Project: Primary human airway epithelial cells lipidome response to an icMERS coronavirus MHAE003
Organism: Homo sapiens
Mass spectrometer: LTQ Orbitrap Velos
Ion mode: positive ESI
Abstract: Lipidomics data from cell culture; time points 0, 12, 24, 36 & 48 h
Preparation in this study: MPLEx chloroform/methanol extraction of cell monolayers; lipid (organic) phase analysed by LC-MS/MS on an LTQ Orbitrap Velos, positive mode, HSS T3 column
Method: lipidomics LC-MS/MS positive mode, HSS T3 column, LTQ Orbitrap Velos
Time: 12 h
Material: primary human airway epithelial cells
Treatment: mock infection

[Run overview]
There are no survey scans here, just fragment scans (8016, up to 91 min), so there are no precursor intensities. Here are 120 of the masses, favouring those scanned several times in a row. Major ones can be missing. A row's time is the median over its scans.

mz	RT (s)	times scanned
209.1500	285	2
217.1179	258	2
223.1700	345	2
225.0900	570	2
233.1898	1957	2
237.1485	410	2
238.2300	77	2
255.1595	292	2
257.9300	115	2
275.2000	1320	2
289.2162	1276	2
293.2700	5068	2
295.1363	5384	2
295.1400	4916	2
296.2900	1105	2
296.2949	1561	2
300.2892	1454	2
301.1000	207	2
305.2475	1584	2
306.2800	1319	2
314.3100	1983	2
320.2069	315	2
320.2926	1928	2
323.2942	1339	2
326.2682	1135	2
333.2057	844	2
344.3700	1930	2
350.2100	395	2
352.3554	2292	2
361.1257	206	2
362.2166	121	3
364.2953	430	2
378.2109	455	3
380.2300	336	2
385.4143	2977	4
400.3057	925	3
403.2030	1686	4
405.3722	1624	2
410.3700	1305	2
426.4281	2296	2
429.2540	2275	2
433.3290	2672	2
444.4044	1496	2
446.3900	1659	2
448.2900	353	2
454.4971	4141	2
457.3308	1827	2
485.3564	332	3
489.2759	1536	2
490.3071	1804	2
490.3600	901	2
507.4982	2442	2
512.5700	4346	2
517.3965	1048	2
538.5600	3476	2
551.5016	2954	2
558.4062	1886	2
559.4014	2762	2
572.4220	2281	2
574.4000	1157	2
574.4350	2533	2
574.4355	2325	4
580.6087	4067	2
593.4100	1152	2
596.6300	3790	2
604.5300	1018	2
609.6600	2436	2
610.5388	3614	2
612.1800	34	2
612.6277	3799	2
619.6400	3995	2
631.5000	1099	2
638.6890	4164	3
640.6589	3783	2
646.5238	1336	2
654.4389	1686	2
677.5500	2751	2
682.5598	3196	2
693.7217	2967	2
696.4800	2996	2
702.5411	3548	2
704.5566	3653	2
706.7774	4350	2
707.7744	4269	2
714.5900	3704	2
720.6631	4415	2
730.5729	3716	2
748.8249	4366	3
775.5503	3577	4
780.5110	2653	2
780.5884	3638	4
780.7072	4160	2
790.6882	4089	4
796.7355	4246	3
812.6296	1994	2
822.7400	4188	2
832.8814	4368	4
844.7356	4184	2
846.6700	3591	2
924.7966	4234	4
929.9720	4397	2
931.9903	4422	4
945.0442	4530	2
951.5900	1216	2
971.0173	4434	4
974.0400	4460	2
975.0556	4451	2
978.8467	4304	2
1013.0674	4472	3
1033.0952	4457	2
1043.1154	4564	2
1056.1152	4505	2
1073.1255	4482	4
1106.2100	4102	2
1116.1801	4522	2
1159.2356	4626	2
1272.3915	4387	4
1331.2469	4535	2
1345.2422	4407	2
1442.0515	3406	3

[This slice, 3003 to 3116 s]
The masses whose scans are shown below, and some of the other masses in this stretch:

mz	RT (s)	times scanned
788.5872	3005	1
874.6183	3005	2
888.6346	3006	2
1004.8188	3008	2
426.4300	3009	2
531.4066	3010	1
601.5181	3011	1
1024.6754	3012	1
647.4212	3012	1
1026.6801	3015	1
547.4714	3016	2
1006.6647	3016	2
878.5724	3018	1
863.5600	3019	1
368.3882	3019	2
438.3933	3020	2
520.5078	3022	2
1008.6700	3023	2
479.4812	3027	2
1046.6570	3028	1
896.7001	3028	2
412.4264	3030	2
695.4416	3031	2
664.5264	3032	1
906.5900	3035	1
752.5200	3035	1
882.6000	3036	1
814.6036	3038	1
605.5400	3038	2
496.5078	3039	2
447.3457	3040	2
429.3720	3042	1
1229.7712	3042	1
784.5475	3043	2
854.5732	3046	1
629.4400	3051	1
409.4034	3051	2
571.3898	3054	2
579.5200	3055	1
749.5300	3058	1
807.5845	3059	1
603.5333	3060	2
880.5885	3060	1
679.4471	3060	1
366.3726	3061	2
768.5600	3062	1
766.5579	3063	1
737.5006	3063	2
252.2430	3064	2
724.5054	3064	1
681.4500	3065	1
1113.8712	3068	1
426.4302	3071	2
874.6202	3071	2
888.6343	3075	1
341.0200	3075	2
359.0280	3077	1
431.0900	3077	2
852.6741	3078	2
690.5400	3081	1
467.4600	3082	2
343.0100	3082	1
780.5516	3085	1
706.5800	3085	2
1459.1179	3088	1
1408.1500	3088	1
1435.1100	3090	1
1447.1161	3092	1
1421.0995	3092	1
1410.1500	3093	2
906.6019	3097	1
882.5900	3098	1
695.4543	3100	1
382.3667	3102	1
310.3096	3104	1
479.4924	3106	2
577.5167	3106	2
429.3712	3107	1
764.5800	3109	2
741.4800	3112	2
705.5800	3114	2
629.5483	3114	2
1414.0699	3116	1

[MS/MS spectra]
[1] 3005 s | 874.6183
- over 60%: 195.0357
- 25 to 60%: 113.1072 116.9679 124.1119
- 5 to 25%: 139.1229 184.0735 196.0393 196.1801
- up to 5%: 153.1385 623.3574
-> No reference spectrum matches. No confident formula. Fragments with one fitting formula: 139.1229 C8H15N2+, 124.1119 C8H14N+, 113.1072 C6H13N2+.

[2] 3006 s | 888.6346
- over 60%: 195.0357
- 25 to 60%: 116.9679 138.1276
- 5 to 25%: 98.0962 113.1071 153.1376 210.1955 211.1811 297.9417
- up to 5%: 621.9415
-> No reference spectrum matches. No confident formula. Fragments with one fitting formula: 138.1276 C9H16N+, 113.1071 C6H13N2+, 98.0962 C6H12N+.

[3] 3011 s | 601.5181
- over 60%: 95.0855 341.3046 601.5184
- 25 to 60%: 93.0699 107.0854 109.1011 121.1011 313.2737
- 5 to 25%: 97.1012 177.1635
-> Best ion formula, uncertain: C39H69O4+.
Peak formulas, by exact mass: 93.0699: C7H9+; 95.0855: C7H11+; 97.1012: C7H13+; 107.0854: C8H11+; 109.1011: C8H13+; 121.1011: C9H13+; 177.1635: C13H21+; 313.2737: C19H37O3+; 341.3046: C21H41O3+; 601.5184: precursor

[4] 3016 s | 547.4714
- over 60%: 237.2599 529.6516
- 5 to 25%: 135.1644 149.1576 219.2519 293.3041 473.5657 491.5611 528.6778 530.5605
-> Ion formula C35H63O4+; adduct and structure open. A better scan would help confirm this.

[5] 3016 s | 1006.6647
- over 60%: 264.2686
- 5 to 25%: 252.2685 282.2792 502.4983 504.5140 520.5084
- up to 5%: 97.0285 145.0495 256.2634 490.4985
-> Ion C52H96NO17+, likely [M+H-H2O]+ of C52H97NO18; structure open. Class: Sphingolipids.
Peak formulas, by exact mass: 252.2685: C17H34N+; 264.2686: C18H34N+; 282.2792: C18H36NO+; 502.4983: C34H64NO+; 504.5140: C34H66NO+
Possible structures for C52H97NO18 [M+H-H2O]+ (probability): CCCCCCCCCCCCCC=CC(O)C(COC1OC(CO)C(OC2OC(CO)C(OC3OC(CO)C(O)C(O)C3O)C(O)C2O)C(O)C1O)NC(=O)CCCCCCCCCCCCCCC, p=24%; iGb3Cer d18:1/16:0, CCCCCCCCCCCCCC=CC(O)C(COC1OC(CO)C(OC2OC(CO)C(O)C(OC3OC(CO)C(O)C(O)C3O)C2O)C(O)C1O)NC(=O)CCCCCCCCCCCCCCC, p=6%; CCCCCCCCCCCCCC=CC(O)C(COC1OC(COC2OC(COC3OC(CO)C(O)C(O)C3O)C(O)C(O)C2O)C(O)C(O)C1O)NC(=O)CCCCCCCCCCCCCCC, p=4%; other, p=66%

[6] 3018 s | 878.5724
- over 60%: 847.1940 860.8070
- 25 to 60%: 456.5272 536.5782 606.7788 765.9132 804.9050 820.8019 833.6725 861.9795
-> Best ion formula, uncertain: C45H85NO13P+. This ion alone may not settle the call. Much of the strong signal is not assigned to this ion.

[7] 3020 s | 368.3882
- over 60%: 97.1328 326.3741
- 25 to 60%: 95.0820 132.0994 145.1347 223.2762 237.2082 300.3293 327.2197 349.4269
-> Best ion formula, uncertain: C24H50NO+. A better scan would help confirm this. Much of the strong signal is not assigned to this ion.

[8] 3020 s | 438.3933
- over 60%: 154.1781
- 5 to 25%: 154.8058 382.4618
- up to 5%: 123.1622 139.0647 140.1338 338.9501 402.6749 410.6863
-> Ion formula C27H52NO3+; adduct and structure open. A better scan would help confirm this. Much of the strong signal is not assigned to this ion.

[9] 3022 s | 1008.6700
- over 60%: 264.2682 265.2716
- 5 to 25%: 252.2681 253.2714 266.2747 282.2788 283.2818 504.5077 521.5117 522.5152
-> Best ion formula, uncertain: C52H96NO17+. What was isolated is the M+2 isotope of that ion.

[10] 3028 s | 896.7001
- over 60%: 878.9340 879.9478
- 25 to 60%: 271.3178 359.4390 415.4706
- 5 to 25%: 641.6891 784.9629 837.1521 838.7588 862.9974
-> Best ion formula, uncertain: C48H98NO13+. A better scan would help confirm this. Much of the strong signal is not assigned to this ion.

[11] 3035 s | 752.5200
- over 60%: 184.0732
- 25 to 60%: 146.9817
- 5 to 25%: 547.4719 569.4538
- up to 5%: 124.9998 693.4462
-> Best ion formula, uncertain: C42H75NO8P+.
Peak formulas, by exact mass: 184.0732: C5H15NO4P+; 547.4719: C35H63O4+

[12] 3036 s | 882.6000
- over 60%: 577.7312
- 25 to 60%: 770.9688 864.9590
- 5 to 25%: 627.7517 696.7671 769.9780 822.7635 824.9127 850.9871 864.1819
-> Best ion formula, uncertain: C45H89NO13P+. This ion alone may not settle the call. Much of the strong signal is not assigned to this ion.

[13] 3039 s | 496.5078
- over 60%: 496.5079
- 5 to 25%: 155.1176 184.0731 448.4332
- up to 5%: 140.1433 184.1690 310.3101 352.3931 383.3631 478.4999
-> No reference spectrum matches. No confident formula. Precursor loses H2O to 478.4999. Fragments with one fitting formula: 140.1433 C9H18N+.

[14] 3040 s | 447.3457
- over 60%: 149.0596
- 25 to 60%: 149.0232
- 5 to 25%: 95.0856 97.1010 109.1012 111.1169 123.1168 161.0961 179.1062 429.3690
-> Best ion formula, uncertain: C28H47O4+.
Peak formulas, by exact mass: 95.0856: C7H11+; 97.1010: C7H13+; 109.1012: C8H13+; 111.1169: C8H15+; 123.1168: C9H15+; 149.0232: C8H5O3+; 149.0596: C9H9O2+; 161.0961: C11H13O+; 179.1062: C11H15O2+

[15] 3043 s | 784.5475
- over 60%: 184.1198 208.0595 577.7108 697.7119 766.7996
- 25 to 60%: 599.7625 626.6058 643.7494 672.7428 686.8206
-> Ion formula C43H79NO9P+; adduct and structure open. A better scan would help confirm this. Much of the strong signal is not assigned to this ion.

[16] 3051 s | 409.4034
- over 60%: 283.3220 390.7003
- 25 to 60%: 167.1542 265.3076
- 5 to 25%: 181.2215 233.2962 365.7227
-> Ion formula C27H53O2+; adduct and structure open. A better scan would help confirm this. Much of the strong signal is not assigned to this ion.

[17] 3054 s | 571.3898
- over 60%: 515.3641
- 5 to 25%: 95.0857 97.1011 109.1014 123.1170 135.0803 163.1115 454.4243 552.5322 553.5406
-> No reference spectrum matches. No confident formula. Fragments with one fitting formula: 123.1170 C9H15+, 109.1014 C8H13+, 97.1011 C7H13+, 95.0857 C7H11+.

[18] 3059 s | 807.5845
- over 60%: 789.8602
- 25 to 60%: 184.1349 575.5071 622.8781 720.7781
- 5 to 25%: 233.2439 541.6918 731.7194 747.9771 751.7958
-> Best ion formula, uncertain: C42H84N2O10P+. A better scan would help confirm this. Much of the strong signal is not assigned to this ion.

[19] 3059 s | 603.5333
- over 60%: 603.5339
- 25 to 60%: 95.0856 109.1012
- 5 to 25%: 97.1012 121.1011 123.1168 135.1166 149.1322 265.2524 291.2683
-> Ion C39H71O4+, likely [M+H-H2O]+ of C39H72O5; structure open.
Peak formulas, by exact mass: 95.0856: C7H11+; 97.1012: C7H13+; 109.1012: C8H13+; 121.1011: C9H13+; 123.1168: C9H15+; 135.1166: C10H15+; 149.1322: C11H17+; 265.2524: C18H33O+; 291.2683: C20H35O+; 603.5339: precursor

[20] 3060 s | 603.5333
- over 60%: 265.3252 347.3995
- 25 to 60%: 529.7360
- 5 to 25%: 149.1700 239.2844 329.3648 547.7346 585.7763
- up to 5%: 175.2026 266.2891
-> Ion formula C39H71O4+; adduct and structure open. A better scan would help confirm this.

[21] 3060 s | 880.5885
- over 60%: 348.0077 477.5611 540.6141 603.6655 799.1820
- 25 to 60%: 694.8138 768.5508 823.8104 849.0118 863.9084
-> Best ion formula, uncertain: C45H87NO13P+. Much of the strong signal is not assigned to this ion.

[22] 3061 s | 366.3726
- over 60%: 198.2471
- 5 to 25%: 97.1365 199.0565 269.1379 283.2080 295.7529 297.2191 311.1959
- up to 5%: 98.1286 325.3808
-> Ion formula C24H48NO+; adduct and structure open. A better scan would help confirm this. Much of the strong signal is not assigned to this ion.

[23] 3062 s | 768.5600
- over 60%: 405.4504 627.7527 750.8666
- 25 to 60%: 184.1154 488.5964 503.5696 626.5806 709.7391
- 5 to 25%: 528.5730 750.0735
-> Best ion formula, uncertain: C43H78NO10+. Much of the strong signal is not assigned to this ion.

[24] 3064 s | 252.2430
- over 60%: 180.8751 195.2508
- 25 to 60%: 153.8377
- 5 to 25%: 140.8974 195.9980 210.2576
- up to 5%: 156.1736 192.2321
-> Ion formula C15H30N3+; adduct and structure open. A better scan would help confirm this. Much of the strong signal is not assigned to this ion.

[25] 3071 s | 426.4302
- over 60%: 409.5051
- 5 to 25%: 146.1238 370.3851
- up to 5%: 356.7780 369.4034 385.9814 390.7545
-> Ion formula C27H56NO2+; adduct and structure open. A better scan would help confirm this. Much of the strong signal is not assigned to this ion.

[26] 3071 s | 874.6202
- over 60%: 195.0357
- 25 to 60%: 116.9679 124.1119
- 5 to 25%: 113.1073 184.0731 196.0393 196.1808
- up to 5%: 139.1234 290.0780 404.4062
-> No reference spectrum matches. No confident formula. Fragments with one fitting formula: 124.1119 C8H14N+, 113.1073 C6H13N2+.

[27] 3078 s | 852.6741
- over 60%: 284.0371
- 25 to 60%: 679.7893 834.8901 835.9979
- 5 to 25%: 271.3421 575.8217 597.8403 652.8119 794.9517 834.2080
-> Ion formula C46H94NO12+; adduct and structure open. A better scan would help confirm this. Much of the strong signal is not assigned to this ion.

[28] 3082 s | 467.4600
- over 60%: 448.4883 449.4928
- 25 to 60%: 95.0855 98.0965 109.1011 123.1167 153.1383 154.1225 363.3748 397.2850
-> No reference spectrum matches. No confident formula. Fragments with one fitting formula: 153.1383 C9H17N2+, 123.1167 C9H15+, 109.1011 C8H13+, 98.0965 C6H12N+, 95.0855 C7H11+.

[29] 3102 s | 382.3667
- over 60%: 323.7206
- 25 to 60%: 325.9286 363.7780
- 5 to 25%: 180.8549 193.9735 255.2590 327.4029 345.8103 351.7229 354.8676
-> Best ion formula, uncertain: C24H48NO2+. A better scan would help confirm this. Much of the strong signal is not assigned to this ion.

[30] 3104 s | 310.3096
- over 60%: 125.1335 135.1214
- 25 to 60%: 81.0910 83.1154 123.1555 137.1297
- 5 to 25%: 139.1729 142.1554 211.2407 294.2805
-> Best ion formula, uncertain: C20H40NO+. Much of the strong signal is not assigned to this ion.

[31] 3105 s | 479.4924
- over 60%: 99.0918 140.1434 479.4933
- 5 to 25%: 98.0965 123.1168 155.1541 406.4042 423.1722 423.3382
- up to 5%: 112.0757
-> Ion C31H63N2O+, likely [M+H]+ of C31H62N2O; structure open.
Peak formulas, by exact mass: 98.0965: C6H12N+; 99.0918: C5H11N2+; 112.0757: C6H10NO+; 123.1168: C9H15+; 140.1434: C9H18N+; 155.1541: C9H19N2+; 406.4042: C27H52NO+ (C4H11N lost); 479.4933: precursor
Possible structures for C31H62N2O [M+H]+ (probability): CCCCCCCCCCCCCCCCCCCCCC(=O)NC1CC(C)(C)NC(C)(C)C1 (in silico), p=18%; other, p=82%

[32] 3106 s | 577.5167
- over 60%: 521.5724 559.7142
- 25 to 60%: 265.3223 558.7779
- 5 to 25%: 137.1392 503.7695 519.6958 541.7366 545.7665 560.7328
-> Ion formula C37H69O4+; adduct and structure open. A better scan would help confirm this.

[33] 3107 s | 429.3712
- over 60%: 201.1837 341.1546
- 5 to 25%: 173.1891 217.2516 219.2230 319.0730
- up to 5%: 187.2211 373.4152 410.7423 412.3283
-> Likely siloxane background ion. A better scan would help confirm this.

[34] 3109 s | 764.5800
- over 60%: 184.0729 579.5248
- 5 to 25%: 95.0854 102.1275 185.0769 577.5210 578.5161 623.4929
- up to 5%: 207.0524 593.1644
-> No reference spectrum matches. No confident formula. Fragments with one fitting formula: 102.1275 C6H16N+, 95.0854 C7H11+.

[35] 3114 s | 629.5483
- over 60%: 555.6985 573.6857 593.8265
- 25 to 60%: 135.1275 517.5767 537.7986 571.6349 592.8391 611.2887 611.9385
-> Ion formula C41H73O4+; adduct and structure open. A better scan would help confirm this.

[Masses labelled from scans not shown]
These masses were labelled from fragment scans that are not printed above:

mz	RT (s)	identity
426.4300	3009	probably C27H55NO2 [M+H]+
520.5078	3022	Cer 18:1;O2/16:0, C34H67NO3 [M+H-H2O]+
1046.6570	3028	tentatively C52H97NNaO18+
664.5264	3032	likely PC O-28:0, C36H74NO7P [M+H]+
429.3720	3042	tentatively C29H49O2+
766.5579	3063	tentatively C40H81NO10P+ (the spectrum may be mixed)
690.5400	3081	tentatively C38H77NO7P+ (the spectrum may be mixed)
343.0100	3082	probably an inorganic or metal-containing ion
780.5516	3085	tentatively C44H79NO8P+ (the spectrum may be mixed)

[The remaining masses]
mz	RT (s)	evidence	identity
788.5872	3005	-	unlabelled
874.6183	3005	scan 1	unlabelled
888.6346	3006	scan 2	unlabelled
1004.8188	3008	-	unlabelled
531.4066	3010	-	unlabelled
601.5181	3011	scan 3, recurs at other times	tentatively C39H69O4+ (perhaps background, or a peak's tail)
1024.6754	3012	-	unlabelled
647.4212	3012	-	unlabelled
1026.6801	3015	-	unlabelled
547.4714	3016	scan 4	probably C35H63O4+
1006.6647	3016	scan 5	probably C52H97NO18 [M+H-H2O]+
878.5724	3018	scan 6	tentatively C45H85NO13P+ (the spectrum may be mixed)
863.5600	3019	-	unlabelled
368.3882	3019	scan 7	tentatively C24H50NO+ (the spectrum may be mixed)
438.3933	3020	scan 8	probably C27H52NO3+ (the spectrum may be mixed)
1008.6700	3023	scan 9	perhaps an isotope peak of C52H96NO17+
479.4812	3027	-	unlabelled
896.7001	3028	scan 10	tentatively C48H98NO13+ (the spectrum may be mixed)
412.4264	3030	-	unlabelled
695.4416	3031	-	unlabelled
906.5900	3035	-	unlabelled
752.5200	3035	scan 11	tentatively C42H75NO8P+
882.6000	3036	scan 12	tentatively C45H89NO13P+ (the spectrum may be mixed)
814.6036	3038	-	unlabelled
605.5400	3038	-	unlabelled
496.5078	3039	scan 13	unlabelled
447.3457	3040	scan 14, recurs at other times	tentatively C28H47O4+ (perhaps background, or a peak's tail)
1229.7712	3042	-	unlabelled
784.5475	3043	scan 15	probably C43H79NO9P+ (the spectrum may be mixed)
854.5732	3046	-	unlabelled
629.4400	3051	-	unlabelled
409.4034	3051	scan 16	probably C27H53O2+ (the spectrum may be mixed)
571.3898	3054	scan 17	unlabelled
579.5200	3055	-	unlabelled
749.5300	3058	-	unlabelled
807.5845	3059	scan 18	tentatively C42H84N2O10P+ (the spectrum may be mixed)
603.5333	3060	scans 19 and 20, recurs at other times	probably C39H72O5 [M+H-H2O]+ (perhaps background, or a peak's tail)
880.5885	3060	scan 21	tentatively C45H87NO13P+ (the spectrum may be mixed)
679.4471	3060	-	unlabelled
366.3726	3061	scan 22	probably C24H48NO+ (the spectrum may be mixed)
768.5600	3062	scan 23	tentatively C43H78NO10+ (the spectrum may be mixed)
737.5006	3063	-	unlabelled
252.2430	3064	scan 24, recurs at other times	probably C15H30N3+ (the spectrum may be mixed) (perhaps background, or a peak's tail)
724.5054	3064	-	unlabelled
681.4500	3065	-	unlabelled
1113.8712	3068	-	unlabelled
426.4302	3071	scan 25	probably C27H56NO2+ (the spectrum may be mixed)
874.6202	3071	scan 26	unlabelled
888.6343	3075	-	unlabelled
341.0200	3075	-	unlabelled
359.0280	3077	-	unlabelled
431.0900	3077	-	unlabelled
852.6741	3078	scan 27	probably C46H94NO12+ (the spectrum may be mixed)
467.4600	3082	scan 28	unlabelled
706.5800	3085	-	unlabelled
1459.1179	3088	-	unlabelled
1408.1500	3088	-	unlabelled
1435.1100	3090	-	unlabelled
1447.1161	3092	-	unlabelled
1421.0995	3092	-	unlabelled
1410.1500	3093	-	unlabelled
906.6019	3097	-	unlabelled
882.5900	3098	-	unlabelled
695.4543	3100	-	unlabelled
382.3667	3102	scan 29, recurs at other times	tentatively C24H48NO2+ (the spectrum may be mixed) (perhaps background, or a peak's tail)
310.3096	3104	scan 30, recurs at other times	tentatively C20H40NO+ (the spectrum may be mixed) (perhaps background, or a peak's tail)
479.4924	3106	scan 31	probably C31H62N2O [M+H]+
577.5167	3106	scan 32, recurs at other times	probably C37H69O4+ (perhaps background, or a peak's tail)
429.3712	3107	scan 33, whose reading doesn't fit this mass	unlabelled
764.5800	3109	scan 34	unlabelled
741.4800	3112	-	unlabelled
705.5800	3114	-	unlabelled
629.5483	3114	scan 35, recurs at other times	probably C41H73O4+ (perhaps background, or a peak's tail)
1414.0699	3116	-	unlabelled